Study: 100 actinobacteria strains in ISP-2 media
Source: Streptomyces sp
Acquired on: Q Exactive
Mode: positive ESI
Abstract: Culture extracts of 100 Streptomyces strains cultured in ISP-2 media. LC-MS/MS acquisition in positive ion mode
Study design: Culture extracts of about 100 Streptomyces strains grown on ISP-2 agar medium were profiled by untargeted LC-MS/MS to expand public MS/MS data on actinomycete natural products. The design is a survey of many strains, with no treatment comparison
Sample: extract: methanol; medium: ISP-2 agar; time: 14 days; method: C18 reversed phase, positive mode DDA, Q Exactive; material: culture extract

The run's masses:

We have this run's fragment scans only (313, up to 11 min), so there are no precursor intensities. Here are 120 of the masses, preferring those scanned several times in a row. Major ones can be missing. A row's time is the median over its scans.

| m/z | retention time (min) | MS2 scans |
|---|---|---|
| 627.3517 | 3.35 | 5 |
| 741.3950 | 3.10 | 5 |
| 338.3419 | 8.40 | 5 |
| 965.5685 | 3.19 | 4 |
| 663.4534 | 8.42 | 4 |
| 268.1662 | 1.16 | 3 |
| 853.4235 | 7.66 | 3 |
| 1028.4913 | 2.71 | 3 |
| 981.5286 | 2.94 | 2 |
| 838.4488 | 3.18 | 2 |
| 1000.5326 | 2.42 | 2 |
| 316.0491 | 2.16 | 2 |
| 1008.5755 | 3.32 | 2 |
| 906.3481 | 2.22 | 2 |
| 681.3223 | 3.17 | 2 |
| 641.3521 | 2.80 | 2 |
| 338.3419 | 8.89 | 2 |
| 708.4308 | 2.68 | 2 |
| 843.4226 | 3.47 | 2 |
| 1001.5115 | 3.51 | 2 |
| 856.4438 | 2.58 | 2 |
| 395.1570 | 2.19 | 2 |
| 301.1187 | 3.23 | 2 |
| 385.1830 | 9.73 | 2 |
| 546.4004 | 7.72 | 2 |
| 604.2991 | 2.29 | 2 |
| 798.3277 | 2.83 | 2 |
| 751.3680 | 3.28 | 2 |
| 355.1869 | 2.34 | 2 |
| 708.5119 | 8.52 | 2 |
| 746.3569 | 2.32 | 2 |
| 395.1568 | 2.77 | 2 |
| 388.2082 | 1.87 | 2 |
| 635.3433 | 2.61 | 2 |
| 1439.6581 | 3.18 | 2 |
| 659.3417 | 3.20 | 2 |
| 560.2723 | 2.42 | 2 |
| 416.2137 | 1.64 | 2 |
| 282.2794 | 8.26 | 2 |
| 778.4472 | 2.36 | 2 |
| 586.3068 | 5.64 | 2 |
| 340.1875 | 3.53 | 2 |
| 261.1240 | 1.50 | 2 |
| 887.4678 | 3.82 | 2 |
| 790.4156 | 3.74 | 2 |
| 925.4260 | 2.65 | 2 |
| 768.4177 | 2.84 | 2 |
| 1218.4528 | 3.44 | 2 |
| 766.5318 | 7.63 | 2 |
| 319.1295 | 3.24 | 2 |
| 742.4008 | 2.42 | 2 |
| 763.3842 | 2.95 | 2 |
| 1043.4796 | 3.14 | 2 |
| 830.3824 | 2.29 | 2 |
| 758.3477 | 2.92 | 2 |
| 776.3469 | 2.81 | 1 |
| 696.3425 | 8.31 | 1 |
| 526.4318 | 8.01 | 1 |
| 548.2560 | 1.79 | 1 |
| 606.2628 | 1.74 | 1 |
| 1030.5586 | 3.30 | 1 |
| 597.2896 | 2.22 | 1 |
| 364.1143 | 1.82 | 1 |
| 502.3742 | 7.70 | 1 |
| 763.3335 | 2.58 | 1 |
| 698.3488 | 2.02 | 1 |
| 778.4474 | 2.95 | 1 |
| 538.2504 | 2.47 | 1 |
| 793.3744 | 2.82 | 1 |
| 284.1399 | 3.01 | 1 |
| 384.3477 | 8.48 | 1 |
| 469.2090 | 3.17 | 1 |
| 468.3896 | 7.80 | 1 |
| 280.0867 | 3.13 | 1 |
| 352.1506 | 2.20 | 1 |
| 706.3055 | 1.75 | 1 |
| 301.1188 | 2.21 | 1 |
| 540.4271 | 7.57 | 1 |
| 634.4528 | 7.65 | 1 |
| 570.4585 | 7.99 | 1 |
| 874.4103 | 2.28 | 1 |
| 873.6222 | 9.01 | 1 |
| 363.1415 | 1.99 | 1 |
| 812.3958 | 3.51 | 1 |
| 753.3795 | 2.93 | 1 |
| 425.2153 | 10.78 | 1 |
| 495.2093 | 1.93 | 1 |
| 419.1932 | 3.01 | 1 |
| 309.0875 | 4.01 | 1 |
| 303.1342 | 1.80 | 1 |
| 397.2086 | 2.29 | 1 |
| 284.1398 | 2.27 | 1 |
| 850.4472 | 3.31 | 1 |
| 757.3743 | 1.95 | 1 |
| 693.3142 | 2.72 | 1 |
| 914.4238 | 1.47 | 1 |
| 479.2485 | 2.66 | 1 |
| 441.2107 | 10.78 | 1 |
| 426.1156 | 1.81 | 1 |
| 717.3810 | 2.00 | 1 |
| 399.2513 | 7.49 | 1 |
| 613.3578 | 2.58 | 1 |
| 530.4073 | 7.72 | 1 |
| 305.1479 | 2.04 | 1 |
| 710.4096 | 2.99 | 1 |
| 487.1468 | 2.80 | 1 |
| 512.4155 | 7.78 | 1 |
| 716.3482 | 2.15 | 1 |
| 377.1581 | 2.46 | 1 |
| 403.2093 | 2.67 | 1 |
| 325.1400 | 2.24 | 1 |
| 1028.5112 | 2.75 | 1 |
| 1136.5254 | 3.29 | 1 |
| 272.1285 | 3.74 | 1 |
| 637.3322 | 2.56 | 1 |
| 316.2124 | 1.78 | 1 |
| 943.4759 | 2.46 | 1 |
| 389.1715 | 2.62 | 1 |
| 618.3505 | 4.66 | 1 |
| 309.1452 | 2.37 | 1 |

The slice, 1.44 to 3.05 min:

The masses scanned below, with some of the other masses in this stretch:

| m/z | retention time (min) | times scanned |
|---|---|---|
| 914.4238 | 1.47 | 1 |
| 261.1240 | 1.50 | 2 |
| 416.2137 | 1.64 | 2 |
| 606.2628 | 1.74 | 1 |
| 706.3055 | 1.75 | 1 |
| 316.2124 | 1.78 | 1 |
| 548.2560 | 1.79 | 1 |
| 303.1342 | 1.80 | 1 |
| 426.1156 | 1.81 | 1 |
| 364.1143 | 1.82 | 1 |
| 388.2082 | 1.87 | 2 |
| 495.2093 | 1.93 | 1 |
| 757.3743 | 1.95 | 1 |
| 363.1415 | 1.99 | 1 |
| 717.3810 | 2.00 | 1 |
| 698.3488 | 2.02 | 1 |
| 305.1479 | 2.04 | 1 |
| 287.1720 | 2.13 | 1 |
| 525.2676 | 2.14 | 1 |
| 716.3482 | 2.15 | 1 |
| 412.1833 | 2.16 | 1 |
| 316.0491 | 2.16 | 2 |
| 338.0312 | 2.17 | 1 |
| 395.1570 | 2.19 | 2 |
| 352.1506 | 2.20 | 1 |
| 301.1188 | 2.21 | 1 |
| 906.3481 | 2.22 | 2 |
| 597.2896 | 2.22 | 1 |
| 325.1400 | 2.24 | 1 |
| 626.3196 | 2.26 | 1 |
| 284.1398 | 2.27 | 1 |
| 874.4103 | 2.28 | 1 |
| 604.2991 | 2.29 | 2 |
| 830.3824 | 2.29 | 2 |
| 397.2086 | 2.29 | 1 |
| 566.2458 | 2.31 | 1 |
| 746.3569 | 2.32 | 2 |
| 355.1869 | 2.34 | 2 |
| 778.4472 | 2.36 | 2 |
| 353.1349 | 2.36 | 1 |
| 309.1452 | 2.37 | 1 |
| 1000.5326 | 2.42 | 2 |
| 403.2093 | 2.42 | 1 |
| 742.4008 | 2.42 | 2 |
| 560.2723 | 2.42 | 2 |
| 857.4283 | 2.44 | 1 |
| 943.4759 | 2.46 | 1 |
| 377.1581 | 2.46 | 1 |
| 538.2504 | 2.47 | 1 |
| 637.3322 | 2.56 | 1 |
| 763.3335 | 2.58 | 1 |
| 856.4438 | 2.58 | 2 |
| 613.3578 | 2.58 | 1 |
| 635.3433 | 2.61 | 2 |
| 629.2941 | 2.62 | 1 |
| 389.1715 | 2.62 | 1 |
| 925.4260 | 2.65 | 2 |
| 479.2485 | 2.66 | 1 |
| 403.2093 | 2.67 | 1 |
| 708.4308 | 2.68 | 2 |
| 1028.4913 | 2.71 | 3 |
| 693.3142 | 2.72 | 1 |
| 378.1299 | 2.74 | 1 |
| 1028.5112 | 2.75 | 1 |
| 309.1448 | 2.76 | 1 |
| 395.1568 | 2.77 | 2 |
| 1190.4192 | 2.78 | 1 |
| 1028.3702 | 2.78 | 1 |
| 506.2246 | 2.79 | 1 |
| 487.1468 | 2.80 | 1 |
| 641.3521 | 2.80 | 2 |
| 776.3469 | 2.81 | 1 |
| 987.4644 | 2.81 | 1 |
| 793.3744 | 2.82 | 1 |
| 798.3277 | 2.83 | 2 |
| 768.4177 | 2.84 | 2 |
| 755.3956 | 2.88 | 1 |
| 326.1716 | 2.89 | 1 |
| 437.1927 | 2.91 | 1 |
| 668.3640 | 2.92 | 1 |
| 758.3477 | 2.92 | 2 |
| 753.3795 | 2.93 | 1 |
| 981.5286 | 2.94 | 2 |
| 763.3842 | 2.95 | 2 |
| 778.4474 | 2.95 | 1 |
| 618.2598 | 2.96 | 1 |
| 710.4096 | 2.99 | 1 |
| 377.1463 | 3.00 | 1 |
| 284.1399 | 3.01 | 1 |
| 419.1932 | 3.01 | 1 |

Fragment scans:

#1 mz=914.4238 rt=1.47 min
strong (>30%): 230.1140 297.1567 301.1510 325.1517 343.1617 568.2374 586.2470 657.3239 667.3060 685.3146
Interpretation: No confident match or formula.

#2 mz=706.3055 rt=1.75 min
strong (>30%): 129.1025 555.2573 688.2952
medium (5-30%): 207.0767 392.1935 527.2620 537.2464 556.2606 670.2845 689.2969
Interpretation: Mass differences fit H2O to 688.2952, 2 H2O to 670.2845. Fragments with one fitting formula: 129.1025 C6H13N2O+.

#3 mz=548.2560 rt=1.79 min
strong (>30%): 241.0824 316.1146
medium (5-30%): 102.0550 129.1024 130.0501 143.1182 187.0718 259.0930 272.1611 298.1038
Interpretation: C22H38N5O11+; most likely C22H37N5O11 as [M+H]+. No structure assigned. (p = 0.98).
Annotated peaks:
- 102.0550 = C4H8NO2+
- 129.1024 = C6H13N2O+
- 130.0501 = C5H8NO3+
- 143.1182 = C7H15N2O+
- 187.0718 = C7H11N2O4+
- 241.0824 = C10H13N2O5+
- 259.0930 = C10H15N2O6+
- 272.1611 = C12H22N3O4+
- 298.1038 = C12H16N3O6+
- 316.1146 = C12H18N3O7+

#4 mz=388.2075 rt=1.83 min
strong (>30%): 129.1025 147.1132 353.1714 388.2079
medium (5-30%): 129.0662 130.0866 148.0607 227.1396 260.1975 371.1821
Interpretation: C17H30N3O7+; most likely C17H29N3O7 as [M+H]+. No structure assigned. (p = 0.89).
Annotated peaks:
- 129.0662 = C5H9N2O2+
- 129.1025 = C6H13N2O+
- 130.0866 = C6H12NO2+
- 147.1132 = C6H15N2O2+
- 148.0607 = C5H10NO4+
- 227.1396 = C11H19N2O3+
- 260.1975 = C12H26N3O3+
- 353.1714 = C17H25N2O6+ (H2O + NH3 lost)
- 371.1821 = C17H27N2O7+ (NH3 lost)
- 388.2079 = C17H30N3O7+ (precursor)

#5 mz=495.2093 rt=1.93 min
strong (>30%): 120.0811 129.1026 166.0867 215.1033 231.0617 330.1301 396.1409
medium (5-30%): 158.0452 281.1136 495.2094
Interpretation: C22H31N4O9+; most likely C22H30N4O9 as [M+H]+. No structure assigned. (p = 1.00).
Candidates for C22H30N4O9 [M+H]+, with the chance of each:
- 16% CC(C)C(N)C(=O)NC(CC(=O)O)C(=O)NC(CC(=O)O)C(=O)NC(Cc1ccccc1)C(=O)O (in silico)
- 84% not listed
Annotated peaks:
- 120.0811 = C8H10N+
- 129.1026 = C6H13N2O+
- 158.0452 = C6H8NO4+
- 166.0867 = C9H12NO2+
- 215.1033 = C9H15N2O4+
- 231.0617 = C8H11N2O6+
- 281.1136 = C13H17N2O5+
- 330.1301 = C13H20N3O7+
- 396.1409 = C17H22N3O8+ (C5H9NO lost)
- 495.2094 = C22H31N4O9+ (precursor)

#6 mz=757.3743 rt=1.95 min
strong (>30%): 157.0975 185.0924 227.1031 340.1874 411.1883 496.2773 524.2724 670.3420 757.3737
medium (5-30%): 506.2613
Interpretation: C32H53N8O13+; most likely C32H52N8O13 as [M+H]+. No structure assigned. (p = 0.97). Likely class: Polypeptides.
Annotated peaks:
- 157.0975 = C7H13N2O2+
- 185.0924 = C8H13N2O3+
- 670.3420 = C29H48N7O11+ (C3H5NO2 lost)
- 757.3737 = C32H53N8O13+ (precursor)

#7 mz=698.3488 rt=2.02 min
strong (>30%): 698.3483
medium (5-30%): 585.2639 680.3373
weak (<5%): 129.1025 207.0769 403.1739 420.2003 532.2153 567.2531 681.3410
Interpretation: Formula candidates: C35H46F2N7O6+, score 0.42; C38H45FN7O5+, score 0.42; C33H52N3O13+, score 0.16. Mass differences fit H2O to 680.3373. Fragments with one fitting formula: 129.1025 C6H13N2O+.

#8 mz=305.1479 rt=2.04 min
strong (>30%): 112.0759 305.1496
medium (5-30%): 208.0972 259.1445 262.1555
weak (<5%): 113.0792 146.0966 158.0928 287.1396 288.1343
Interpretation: C16H21N2O4+; most likely C16H20N2O4 as [M+H]+. No structure assigned. (p = 0.96). Likely class: Carboxylic acids and derivatives.
Candidates for C16H20N2O4 [M+H]+, with the chance of each:
- 23% CC(=O)N1CCCC1C(=O)NC(Cc1ccccc1)C(=O)O
- 4% CC(=O)NC(Cc1ccccc1)C(=O)N1CCCC1C(=O)O
- 73% not listed
Annotated peaks:
- 112.0759 = C6H10NO+
- 208.0972 = C11H14NO3+ (C5H7NO lost)
- 259.1445 = C15H19N2O2+ (CH2O2 lost)
- 287.1396 = C16H19N2O3+ (H2O lost)
- 305.1496 = C16H21N2O4+ (precursor)

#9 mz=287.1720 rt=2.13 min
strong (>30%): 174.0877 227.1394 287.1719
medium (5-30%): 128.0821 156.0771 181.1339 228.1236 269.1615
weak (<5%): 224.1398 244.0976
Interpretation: C12H23N4O4+; most likely C12H22N4O4 as [M+H]+. No structure assigned. (p = 0.95). Likely class: Carboxylic acids and derivatives.
Annotated peaks:
- 128.0821 = C5H10N3O+
- 156.0771 = C6H10N3O2+
- 174.0877 = C6H12N3O3+
- 181.1339 = C10H17N2O+
- 224.1398 = C11H18N3O2+ (CH5NO2 lost)
- 227.1394 = C11H19N2O3+ (CH4N2O lost)
- 228.1236 = C11H18NO4+ (CH5N3 lost)
- 269.1615 = C12H21N4O3+ (H2O lost)
- 287.1719 = C12H23N4O4+ (precursor)

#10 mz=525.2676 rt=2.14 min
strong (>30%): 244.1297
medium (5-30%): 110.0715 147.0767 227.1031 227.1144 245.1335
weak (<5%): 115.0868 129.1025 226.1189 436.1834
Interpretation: Ion formula C23H37N6O8+; adduct and structure open. (p = 0.93). Likely class: Polypeptides.
Annotated peaks:
- 110.0715 = C5H8N3+
- 147.0767 = C5H11N2O3+
- 227.1144 = C9H15N4O3+
- 244.1297 = C10H18N3O4+

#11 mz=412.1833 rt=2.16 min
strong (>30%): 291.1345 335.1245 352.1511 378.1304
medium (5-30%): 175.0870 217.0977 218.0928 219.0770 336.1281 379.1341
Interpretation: Ion formula probably C17H26N5O7+. This ion alone may not settle the call. (p = 0.79).
Annotated peaks:
- 175.0870 = C10H11N2O+
- 217.0977 = C12H13N2O2+
- 218.0928 = C11H12N3O2+
- 219.0770 = C11H11N2O3+
- 291.1345 = C15H19N2O4+
- 335.1245 = C16H19N2O6+ (CH7N3O lost)
- 352.1511 = C16H22N3O6+ (CH4N2O lost)

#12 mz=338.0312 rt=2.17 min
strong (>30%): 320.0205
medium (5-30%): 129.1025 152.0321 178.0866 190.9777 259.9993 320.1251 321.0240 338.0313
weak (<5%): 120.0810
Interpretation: C12H13NNaO7S+; most likely C12H13NO7S as [M+Na]+. No structure assigned. (p = 0.92). Likely class: Carboxylic acids and derivatives. This ion alone may not settle the call.
Annotated peaks:
- 120.0810 = C8H10N+
- 152.0321 = C5H7NNaO3+
- 178.0866 = C10H12NO2+
- 190.9777 = C7H4NaO3S+
- 259.9993 = C10H7NNaO4S+ (C2H6O3 lost)
- 320.0205 = C12H11NNaO6S+ (H2O lost)
- 338.0313 = C12H13NNaO7S+ (precursor)

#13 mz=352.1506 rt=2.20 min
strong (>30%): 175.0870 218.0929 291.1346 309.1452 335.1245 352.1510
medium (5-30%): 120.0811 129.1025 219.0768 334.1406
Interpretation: Ion formula C16H22N3O6+; adduct and structure open. (p = 1.00).
Annotated peaks:
- 120.0811 = C8H10N+
- 129.1025 = C6H13N2O+
- 175.0870 = C10H11N2O+
- 218.0929 = C11H12N3O2+
- 219.0768 = C11H11N2O3+
- 291.1346 = C15H19N2O4+ (CH3NO2 lost)
- 309.1452 = C15H21N2O5+ (HNCO lost)
- 334.1406 = C16H20N3O5+ (H2O lost)
- 335.1245 = C16H19N2O6+ (NH3 lost)
- 352.1510 = C16H22N3O6+ (precursor)

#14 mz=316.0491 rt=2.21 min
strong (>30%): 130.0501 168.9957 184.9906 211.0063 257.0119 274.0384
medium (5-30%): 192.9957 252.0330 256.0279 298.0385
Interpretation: Appears at about the same time as scan 12, and the two masses fit one molecule, C12H13NO7S, as [M+Na]+ there and [M+H]+ here. That would make the ion C12H14NO7S+.
Annotated peaks:
- 130.0501 = C5H8NO3+
- 168.9957 = C7H5O3S+
- 184.9906 = C7H5O4S+
- 192.9957 = C9H5O3S+
- 211.0063 = C9H7O4S+
- 252.0330 = C11H10NO4S+ (CH2O2 + H2O lost)
- 256.0279 = C10H10NO5S+ (C2H4O2 lost)
- 257.0119 = C10H9O6S+ (C2H5NO lost)
- 274.0384 = C10H12NO6S+ (C2H2O lost)
- 298.0385 = C12H12NO6S+ (H2O lost)

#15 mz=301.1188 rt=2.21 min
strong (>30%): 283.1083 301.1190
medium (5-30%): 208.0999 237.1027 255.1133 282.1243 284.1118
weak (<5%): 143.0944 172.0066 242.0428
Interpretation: Ion formula probably C16H17N2O4+. (p = 0.80).
Annotated peaks:
- 237.1027 = C15H13N2O+ (CH2O2 + H2O lost)
- 255.1133 = C15H15N2O2+ (CH2O2 lost)
- 283.1083 = C16H15N2O3+ (H2O lost)
- 301.1190 = C16H17N2O4+ (precursor)

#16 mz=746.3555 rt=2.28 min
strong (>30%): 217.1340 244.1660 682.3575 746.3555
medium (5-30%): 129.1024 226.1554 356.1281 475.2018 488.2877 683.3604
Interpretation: C35H52N7O9S+; most likely C35H51N7O9S as [M+H]+. No structure assigned. (p = 0.96). Likely class: Polypeptides.
Candidates for C35H51N7O9S [M+H]+, with the chance of each:
- 20% CS(=O)CCC(NC(=O)C1CCC(=O)N1)C(=O)N1CCCC1C(=O)NC(Cc1ccccc1)C(=O)N1CCCC1C(=O)NC(CCCCN)C(=O)O (in silico)
- 80% not listed
Annotated peaks:
- 129.1024 = C6H13N2O+
- 217.1340 = C13H17N2O+
- 226.1554 = C11H20N3O2+
- 244.1660 = C11H22N3O3+
- 746.3555 = C35H52N7O9S+ (precursor)

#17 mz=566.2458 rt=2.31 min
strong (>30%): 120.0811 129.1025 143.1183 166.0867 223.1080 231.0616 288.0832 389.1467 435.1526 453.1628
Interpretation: C25H36N5O10+; most likely C25H35N5O10 as [M+H]+. No structure assigned. (p = 0.99). Likely class: Polypeptides.
Annotated peaks:
- 120.0811 = C8H10N+
- 129.1025 = C6H13N2O+
- 143.1183 = C7H15N2O+
- 166.0867 = C9H12NO2+
- 223.1080 = C11H15N2O3+
- 231.0616 = C8H11N2O6+
- 288.0832 = C10H14N3O7+
- 389.1467 = C18H21N4O6+
- 453.1628 = C19H25N4O9+

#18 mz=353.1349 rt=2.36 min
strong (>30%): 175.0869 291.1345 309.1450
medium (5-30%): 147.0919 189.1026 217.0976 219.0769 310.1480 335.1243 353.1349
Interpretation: Likely Cc1cc2nc(C(=O)O)c(=O)n(CC(O)C(O)C(O)CO)c2cc1C (C16H20N2O7, [M+H]+). (p = 0.70). Likely class: Diazanaphthalenes.
Candidates for C16H20N2O7 [M+H]+, with the chance of each:
- 70% Cc1cc2nc(C(=O)O)c(=O)n(CC(O)C(O)C(O)CO)c2cc1C
- 30% not listed
Annotated peaks:
- 147.0919 = C9H11N2+
- 175.0869 = C10H11N2O+
- 189.1026 = C11H13N2O+
- 217.0976 = C12H13N2O2+
- 219.0769 = C11H11N2O3+ from *n1c(=O)c(C(=O)O)nc2cc(C)c(C)cc21
- 291.1345 = C15H19N2O4+ (CH2O3 lost)
- 309.1450 = C15H21N2O5+ (CO2 lost)
- 335.1243 = C16H19N2O6+ (H2O lost)
- 353.1349 = C16H21N2O7+ (precursor)

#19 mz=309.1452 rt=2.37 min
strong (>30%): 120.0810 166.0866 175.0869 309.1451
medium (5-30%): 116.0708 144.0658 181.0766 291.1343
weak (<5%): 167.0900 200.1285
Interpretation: Ion formula C15H21N2O5+; adduct and structure open. (p = 1.00). Likely class: Carboxylic acids and derivatives.
Annotated peaks:
- 116.0708 = C5H10NO2+
- 120.0810 = C8H10N+
- 144.0658 = C6H10NO3+
- 166.0866 = C9H12NO2+
- 175.0869 = C10H11N2O+
- 181.0766 = C12H9N2+
- 200.1285 = C10H18NO3+
- 291.1343 = C15H19N2O4+ (H2O lost)
- 309.1451 = C15H21N2O5+ (precursor)

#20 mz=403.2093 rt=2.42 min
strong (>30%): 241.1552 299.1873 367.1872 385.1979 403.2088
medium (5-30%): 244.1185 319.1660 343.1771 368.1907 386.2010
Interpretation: C18H31N2O8+; most likely C18H30N2O8 as [M+H]+. No structure assigned. (p = 0.88). Likely class: Carboxylic acids and derivatives.
Annotated peaks:
- 241.1552 = C12H21N2O3+
- 244.1185 = C11H18NO5+
- 319.1660 = C17H23N2O4+
- 343.1771 = C17H27O7+ (CH4N2O lost)
- 367.1872 = C18H27N2O6+ (2 H2O lost)
- 385.1979 = C18H29N2O7+ (H2O lost)
- 403.2088 = C18H31N2O8+ (precursor)

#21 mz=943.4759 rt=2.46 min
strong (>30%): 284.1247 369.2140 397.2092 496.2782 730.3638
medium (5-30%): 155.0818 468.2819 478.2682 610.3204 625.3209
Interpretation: Ion formula probably C40H67N10O16+. (p = 0.55).
Annotated peaks:
- 155.0818 = C7H11N2O2+

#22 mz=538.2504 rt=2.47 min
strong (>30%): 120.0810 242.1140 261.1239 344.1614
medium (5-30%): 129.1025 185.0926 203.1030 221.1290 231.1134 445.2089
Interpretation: Formula candidates: C24H36N5O9+, score 0.22. Fragments with one fitting formula: 129.1025 C6H13N2O+, 120.0810 C8H10N+. Often a marker: 120.0810 (phenylalanine immonium); isomers are possible.

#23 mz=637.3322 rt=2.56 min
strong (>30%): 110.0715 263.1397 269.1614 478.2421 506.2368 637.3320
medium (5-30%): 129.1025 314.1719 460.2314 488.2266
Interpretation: Fragments with one fitting formula: 129.1025 C6H13N2O+.

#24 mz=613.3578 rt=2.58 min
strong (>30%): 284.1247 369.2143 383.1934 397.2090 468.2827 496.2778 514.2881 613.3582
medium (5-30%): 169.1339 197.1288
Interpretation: C28H49N6O9+; most likely C28H48N6O9 as [M+H]+. No structure assigned. (p = 0.93).
Annotated peaks:
- 169.1339 = C9H17N2O+
- 197.1288 = C10H17N2O2+
- 284.1247 = C12H18N3O5+
- 369.2143 = C17H29N4O5+
- 383.1934 = C17H27N4O6+
- 397.2090 = C18H29N4O6+
- 468.2827 = C22H38N5O6+
- 496.2778 = C23H38N5O7+
- 514.2881 = C23H40N5O8+ (C5H9NO lost)
- 613.3582 = C28H49N6O9+ (precursor)

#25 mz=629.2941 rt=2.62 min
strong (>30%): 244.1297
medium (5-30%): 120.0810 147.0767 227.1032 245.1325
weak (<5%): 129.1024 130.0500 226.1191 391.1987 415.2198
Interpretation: Ion formula probably C30H41N6O9+. This ion alone may not settle the call. (p = 0.55).
Annotated peaks:
- 120.0810 = C8H10N+
- 147.0767 = C5H11N2O3+
- 226.1191 = C10H16N3O3+
- 244.1297 = C10H18N3O4+
- 391.1987 = C19H27N4O5+

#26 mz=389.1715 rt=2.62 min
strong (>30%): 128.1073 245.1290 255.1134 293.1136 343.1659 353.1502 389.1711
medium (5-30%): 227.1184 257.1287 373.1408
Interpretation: Ion formula C20H25N2O6+; adduct and structure open. (p = 0.99).
Annotated peaks:
- 128.1073 = C7H14NO+
- 227.1184 = C14H15N2O+
- 245.1290 = C14H17N2O2+
- 255.1134 = C15H15N2O2+
- 257.1287 = C15H17N2O2+
- 293.1136 = C14H17N2O5+ (C6H8O lost)
- 343.1659 = C19H23N2O4+ (CH2O2 lost)
- 353.1502 = C20H21N2O4+ (2 H2O lost)
- 373.1408 = C19H21N2O6+ (CH4 lost)
- 389.1711 = C20H25N2O6+ (precursor)

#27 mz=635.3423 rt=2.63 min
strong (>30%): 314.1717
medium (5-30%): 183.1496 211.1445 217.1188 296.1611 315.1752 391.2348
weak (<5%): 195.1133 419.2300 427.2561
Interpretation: C30H47N6O9+; most likely C30H46N6O9 as [M+H]+. No structure assigned. (p = 0.92). Likely class: Polypeptides.
Candidates for C30H46N6O9 [M+H]+, with the chance of each:
- 13% CC(C)CC(NC(=O)C1CCCN1C(=O)C1CCC(=O)N1)C(=O)N1CCCC1C(=O)N1CCCC1C(=O)NC(C(=O)O)C(C)O (in silico)
- 3% CCC(C)C(NC(=O)C1CCCN1C(=O)C1CCC(=O)N1)C(=O)N1CCCC1C(=O)N1CCCC1C(=O)NC(C(=O)O)C(C)O (in silico)
- 84% not listed
Annotated peaks:
- 183.1496 = C10H19N2O+
- 211.1445 = C11H19N2O2+
- 296.1611 = C14H22N3O4+
- 314.1717 = C14H24N3O5+
- 419.2300 = C21H31N4O5+
- 427.2561 = C20H35N4O6+

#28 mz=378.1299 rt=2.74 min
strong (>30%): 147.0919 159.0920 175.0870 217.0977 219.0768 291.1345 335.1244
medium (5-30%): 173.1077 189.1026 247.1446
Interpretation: Ion formula C17H20N3O7+; adduct and structure open. This ion alone may not settle the call. (p = 0.91).
Annotated peaks:
- 147.0919 = C9H11N2+
- 159.0920 = C10H11N2+
- 173.1077 = C11H13N2+
- 175.0870 = C10H11N2O+
- 189.1026 = C11H13N2O+
- 217.0977 = C12H13N2O2+
- 219.0768 = C11H11N2O3+
- 247.1446 = C14H19N2O2+
- 291.1345 = C15H19N2O4+ (C2HNO3 lost)
- 335.1244 = C16H19N2O6+ (HNCO lost)

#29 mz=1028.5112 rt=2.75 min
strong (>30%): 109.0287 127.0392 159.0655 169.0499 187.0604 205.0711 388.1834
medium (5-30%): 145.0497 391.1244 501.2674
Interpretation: Fragments with one fitting formula: 127.0392 C6H7O3+, 109.0287 C6H5O2+.

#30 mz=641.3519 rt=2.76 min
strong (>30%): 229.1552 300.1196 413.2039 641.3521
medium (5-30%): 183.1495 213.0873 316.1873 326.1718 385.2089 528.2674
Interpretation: C29H49N6O10+; most likely C29H48N6O10 as [M+H]+. No structure assigned. (p = 0.94).
Annotated peaks:
- 183.1495 = C10H19N2O+
- 229.1552 = C11H21N2O3+
- 300.1196 = C12H18N3O6+
- 316.1873 = C14H26N3O5+
- 326.1718 = C15H24N3O5+
- 413.2039 = C18H29N4O7+
- 528.2674 = C23H38N5O9+
- 641.3521 = C29H49N6O10+ (precursor)

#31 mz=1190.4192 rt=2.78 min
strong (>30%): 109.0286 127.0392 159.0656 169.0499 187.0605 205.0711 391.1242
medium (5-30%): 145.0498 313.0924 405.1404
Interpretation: Fragments with one fitting formula: 127.0392 C6H7O3+, 109.0286 C6H5O2+.

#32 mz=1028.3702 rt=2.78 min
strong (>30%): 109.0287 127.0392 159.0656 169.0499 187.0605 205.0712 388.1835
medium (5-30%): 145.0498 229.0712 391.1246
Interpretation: Fragments with one fitting formula: 127.0392 C6H7O3+, 109.0287 C6H5O2+.

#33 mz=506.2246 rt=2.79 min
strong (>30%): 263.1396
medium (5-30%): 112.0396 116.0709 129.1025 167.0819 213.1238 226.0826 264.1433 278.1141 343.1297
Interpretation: C23H32N5O8+; most likely C23H31N5O8 as [M+H]+. No structure assigned. (p = 0.95).
Candidates for C23H31N5O8 [M+H]+, with the chance of each:
- 16% CC(=O)NC(CO)C(=O)NC(CC(N)=O)C(=O)N1CCCC1C(=O)NC(Cc1ccccc1)C(=O)O (in silico)
- 84% not listed
Annotated peaks:
- 112.0396 = C5H6NO2+
- 116.0709 = C5H10NO2+
- 129.1025 = C6H13N2O+
- 167.0819 = C8H11N2O2+
- 213.1238 = C10H17N2O3+
- 226.0826 = C9H12N3O4+
- 263.1396 = C14H19N2O3+
- 278.1141 = C13H16N3O4+
- 343.1297 = C18H19N2O5+

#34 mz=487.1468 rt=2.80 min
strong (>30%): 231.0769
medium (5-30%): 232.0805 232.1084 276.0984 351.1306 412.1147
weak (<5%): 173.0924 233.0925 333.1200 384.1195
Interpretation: Formula candidates: C25H24N2NaO7+, score 0.11. Mass differences fit C2H5NO2 to 412.1147.

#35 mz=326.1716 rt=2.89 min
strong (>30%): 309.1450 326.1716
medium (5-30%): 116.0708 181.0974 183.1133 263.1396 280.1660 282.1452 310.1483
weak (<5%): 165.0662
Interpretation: Ion formula C15H24N3O5+; adduct and structure open. (p = 0.99).
Annotated peaks:
- 116.0708 = C5H10NO2+
- 165.0662 = C8H9N2O2+
- 181.0974 = C9H13N2O2+
- 183.1133 = C9H15N2O2+
- 263.1396 = C14H19N2O3+ (CH5NO2 lost)
- 280.1660 = C14H22N3O3+ (CH2O2 lost)
- 282.1452 = C13H20N3O4+ (C2H4O lost)
- 309.1450 = C15H21N2O5+ (NH3 lost)
- 326.1716 = C15H24N3O5+ (precursor)

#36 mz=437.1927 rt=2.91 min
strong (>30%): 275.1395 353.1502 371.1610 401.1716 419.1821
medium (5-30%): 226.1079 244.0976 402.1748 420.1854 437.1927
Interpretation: C21H29N2O8+; most likely C21H28N2O8 as [M+H]+. No structure assigned. (p = 0.90).
Annotated peaks:
- 226.1079 = C11H16NO4+
- 244.0976 = C14H14NO3+
- 275.1395 = C15H19N2O3+
- 353.1502 = C20H21N2O4+
- 371.1610 = C20H23N2O5+
- 401.1716 = C21H25N2O6+ (2 H2O lost)
- 419.1821 = C21H27N2O7+ (H2O lost)
- 437.1927 = C21H29N2O8+ (precursor)

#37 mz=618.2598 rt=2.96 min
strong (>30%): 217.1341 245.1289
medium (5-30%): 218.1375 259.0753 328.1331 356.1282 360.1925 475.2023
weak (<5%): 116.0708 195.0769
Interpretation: C29H40N5O8S+; most likely C29H39N5O8S as [M+H]+. No structure assigned. (p = 0.99). Likely class: Polypeptides.
Candidates for C29H39N5O8S [M+H]+, with the chance of each:
- 14% CS(=O)CCC(NC(=O)C1CCC(=O)N1)C(=O)N1CCCC1C(=O)NC(Cc1ccccc1)C(=O)N1CCCC1C(=O)O (in silico)
- 86% not listed
Annotated peaks:
- 116.0708 = C5H10NO2+
- 195.0769 = C9H11N2O3+
- 217.1341 = C13H17N2O+
- 245.1289 = C14H17N2O2+
- 356.1282 = C15H22N3O5S+
- 475.2023 = C23H31N4O5S+

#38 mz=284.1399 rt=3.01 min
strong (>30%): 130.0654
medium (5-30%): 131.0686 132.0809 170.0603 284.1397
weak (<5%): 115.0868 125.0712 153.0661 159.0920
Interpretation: [M+H]+ of cyclo(L-Trp-L-Pro) (C16H17N3O2); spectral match. O=C1NC(Cc2c[nH]c3ccccc23)C(=O)N2CCCC12. Belongs to Organic acids and derivatives / Carboxylic acids and derivatives.
Annotated peaks:
- 115.0868 = C5H11N2O+
- 125.0712 = C6H9N2O+
- 130.0654 = C9H8N+ indolylmethyl (quinolinium)
- 132.0809 = C9H10N+ from *Cc1c[nH]c2ccccc12
- 153.0661 = C7H9N2O2+ from *C1NC(=O)C2CCCN2C1=O
- 159.0920 = C10H11N2+ tryptophan immonium
- 170.0603 = C11H8NO+
- 284.1397 = C16H18N3O2+ (precursor)

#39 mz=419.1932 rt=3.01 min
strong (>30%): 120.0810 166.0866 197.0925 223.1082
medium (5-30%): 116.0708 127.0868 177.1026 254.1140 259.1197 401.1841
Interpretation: C20H27N4O6+; most likely C20H26N4O6 as [M+H]+. No structure assigned. (p = 0.95).
Annotated peaks:
- 116.0708 = C5H10NO2+
- 120.0810 = C8H10N+
- 127.0868 = C6H11N2O+
- 166.0866 = C9H12NO2+
- 177.1026 = C10H13N2O+
- 197.0925 = C9H13N2O3+
- 223.1082 = C11H15N2O3+
- 254.1140 = C11H16N3O4+
- 259.1197 = C13H15N4O2+
- 401.1841 = C20H25N4O5+ (H2O lost)

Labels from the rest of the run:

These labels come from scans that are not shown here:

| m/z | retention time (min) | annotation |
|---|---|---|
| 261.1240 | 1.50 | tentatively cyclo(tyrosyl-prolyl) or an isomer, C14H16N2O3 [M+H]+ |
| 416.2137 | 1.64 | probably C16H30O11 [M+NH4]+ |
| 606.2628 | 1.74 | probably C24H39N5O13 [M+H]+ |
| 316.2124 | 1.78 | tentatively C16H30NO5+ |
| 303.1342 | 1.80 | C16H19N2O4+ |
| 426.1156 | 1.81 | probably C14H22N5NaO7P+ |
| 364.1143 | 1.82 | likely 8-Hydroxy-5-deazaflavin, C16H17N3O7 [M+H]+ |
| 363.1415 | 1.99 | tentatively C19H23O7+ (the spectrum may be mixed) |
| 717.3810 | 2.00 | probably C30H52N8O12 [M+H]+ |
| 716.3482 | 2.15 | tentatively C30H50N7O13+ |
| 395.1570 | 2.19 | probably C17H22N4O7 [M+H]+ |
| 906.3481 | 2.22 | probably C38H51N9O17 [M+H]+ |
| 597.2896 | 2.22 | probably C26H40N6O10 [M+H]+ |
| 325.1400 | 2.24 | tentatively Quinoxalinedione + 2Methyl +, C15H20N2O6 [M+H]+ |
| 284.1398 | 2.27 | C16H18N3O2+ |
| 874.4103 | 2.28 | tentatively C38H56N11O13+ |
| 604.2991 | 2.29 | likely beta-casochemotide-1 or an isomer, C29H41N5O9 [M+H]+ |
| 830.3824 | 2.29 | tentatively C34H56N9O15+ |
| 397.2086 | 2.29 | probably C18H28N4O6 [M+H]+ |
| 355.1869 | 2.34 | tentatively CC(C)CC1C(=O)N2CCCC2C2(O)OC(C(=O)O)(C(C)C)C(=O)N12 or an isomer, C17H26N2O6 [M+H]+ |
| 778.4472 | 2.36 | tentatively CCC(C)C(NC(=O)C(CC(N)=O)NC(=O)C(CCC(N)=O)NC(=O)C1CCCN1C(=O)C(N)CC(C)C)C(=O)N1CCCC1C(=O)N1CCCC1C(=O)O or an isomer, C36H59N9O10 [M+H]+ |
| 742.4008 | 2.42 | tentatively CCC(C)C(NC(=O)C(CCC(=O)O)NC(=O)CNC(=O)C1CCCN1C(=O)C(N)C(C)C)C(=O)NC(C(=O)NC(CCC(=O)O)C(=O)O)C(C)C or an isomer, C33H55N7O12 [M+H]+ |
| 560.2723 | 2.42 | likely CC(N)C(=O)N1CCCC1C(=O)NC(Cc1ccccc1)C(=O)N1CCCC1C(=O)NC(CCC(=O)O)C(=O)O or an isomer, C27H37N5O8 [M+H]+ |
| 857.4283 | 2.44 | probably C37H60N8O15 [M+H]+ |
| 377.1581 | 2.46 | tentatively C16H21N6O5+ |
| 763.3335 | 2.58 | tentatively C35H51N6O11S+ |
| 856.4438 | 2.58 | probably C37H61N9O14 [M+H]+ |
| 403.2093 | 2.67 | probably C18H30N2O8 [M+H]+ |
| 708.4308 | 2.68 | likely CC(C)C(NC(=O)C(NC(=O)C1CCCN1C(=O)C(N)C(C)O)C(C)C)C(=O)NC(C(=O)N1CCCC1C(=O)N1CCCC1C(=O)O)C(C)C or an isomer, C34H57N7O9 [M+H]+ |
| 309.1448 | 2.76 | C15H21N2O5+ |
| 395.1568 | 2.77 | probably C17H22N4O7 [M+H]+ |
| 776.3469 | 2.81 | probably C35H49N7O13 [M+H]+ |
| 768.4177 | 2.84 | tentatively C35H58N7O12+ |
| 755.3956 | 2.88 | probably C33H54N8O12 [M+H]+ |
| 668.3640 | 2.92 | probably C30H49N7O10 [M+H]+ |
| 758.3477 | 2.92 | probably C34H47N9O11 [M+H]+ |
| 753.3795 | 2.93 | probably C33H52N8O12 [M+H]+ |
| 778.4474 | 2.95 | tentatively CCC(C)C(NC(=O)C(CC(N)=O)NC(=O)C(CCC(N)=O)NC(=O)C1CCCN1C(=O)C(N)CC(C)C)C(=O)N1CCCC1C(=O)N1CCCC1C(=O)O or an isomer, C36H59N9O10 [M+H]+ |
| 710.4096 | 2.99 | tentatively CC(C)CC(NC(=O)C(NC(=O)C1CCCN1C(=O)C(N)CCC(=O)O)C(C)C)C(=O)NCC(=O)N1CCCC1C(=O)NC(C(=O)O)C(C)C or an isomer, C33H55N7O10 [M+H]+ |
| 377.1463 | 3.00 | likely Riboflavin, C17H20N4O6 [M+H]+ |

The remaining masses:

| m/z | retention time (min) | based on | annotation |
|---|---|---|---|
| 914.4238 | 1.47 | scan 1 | unknown |
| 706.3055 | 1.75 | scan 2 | unknown |
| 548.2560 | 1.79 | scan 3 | probably C22H37N5O11 [M+H]+ |
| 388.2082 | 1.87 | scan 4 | probably C17H29N3O7 [M+H]+ |
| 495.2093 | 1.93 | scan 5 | probably C22H30N4O9 [M+H]+ |
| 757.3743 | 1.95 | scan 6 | probably C32H52N8O13 [M+H]+ |
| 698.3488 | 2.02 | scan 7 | unknown |
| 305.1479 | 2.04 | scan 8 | probably C16H20N2O4 [M+H]+ |
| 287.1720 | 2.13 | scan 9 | probably C12H22N4O4 [M+H]+ |
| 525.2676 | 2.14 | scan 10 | C23H37N6O8+ |
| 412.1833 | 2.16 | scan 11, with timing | probably [M+NH4]+ of the molecule that gives 395.1570 (C17H22N4O7) |
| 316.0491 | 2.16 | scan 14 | probably C12H13NO7S [M+H]+ |
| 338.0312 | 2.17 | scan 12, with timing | probably [M+Na]+ of the molecule that gives 316.0491 (C12H13NO7S) |
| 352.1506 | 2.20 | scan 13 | C16H22N3O6+ |
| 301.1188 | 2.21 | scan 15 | tentatively C16H17N2O4+ |
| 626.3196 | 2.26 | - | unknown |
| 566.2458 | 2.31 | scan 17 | probably C25H35N5O10 [M+H]+ |
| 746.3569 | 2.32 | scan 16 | probably C35H51N7O9S [M+H]+ |
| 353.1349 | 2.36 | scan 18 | likely Cc1cc2nc(C(=O)O)c(=O)n(CC(O)C(O)C(O)CO)c2cc1C, C16H20N2O7 [M+H]+ |
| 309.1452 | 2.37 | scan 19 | C15H21N2O5+ |
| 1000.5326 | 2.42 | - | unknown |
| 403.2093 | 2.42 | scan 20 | probably C18H30N2O8 [M+H]+ |
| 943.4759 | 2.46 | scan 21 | tentatively C40H67N10O16+ |
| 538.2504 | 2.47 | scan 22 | unknown |
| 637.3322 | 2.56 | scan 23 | unknown |
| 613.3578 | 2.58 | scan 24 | probably C28H48N6O9 [M+H]+ |
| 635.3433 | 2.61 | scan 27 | probably C30H46N6O9 [M+H]+ |
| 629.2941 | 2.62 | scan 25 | tentatively C30H41N6O9+ |
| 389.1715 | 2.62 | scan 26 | C20H25N2O6+ |
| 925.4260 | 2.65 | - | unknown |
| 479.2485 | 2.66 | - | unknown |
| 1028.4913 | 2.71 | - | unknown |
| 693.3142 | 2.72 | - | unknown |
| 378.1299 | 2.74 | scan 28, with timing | probably [M+H-NH3]+ of the molecule that gives 395.1568 (C17H22N4O7) |
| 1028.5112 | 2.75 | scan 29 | unknown |
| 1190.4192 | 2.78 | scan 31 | unknown |
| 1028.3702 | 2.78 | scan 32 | unknown |
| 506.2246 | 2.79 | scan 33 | probably C23H31N5O8 [M+H]+ |
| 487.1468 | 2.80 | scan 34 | unknown |
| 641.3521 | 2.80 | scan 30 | probably C29H48N6O10 [M+H]+ |
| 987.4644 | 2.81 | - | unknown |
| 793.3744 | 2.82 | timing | probably [M+NH4]+ of the molecule that gives 776.3469 (C35H49N7O13) |
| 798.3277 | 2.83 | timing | probably [M+Na]+ of the molecule that gives 776.3469 (C35H49N7O13) |
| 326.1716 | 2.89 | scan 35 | C15H24N3O5+ |
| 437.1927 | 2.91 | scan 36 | probably C21H28N2O8 [M+H]+ |
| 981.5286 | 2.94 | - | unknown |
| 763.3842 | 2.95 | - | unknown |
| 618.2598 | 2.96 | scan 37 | probably C29H39N5O8S [M+H]+ |
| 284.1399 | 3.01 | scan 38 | putatively cyclo(L-Trp-L-Pro), C16H17N3O2 [M+H]+ |
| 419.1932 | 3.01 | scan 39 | probably C20H26N4O6 [M+H]+ |

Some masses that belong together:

- At 2.16 min, 2 masses probably come from one molecule, C12H13NO7S: 316.0491 [M+H]+ and 338.0312 [M+Na]+.
- At 2.19 min, 2 masses probably come from one molecule, C17H22N4O7: 395.1570 [M+H]+ and 412.1833 [M+NH4]+.
- At 2.77 min, 2 masses probably come from one molecule, C17H22N4O7: 395.1568 [M+H]+ and 378.1299 [M+H-NH3]+.
- At 2.81 min, 3 masses probably come from one molecule, C35H49N7O13: 776.3469 [M+H]+, 798.3277 [M+Na]+ and 793.3744 [M+NH4]+.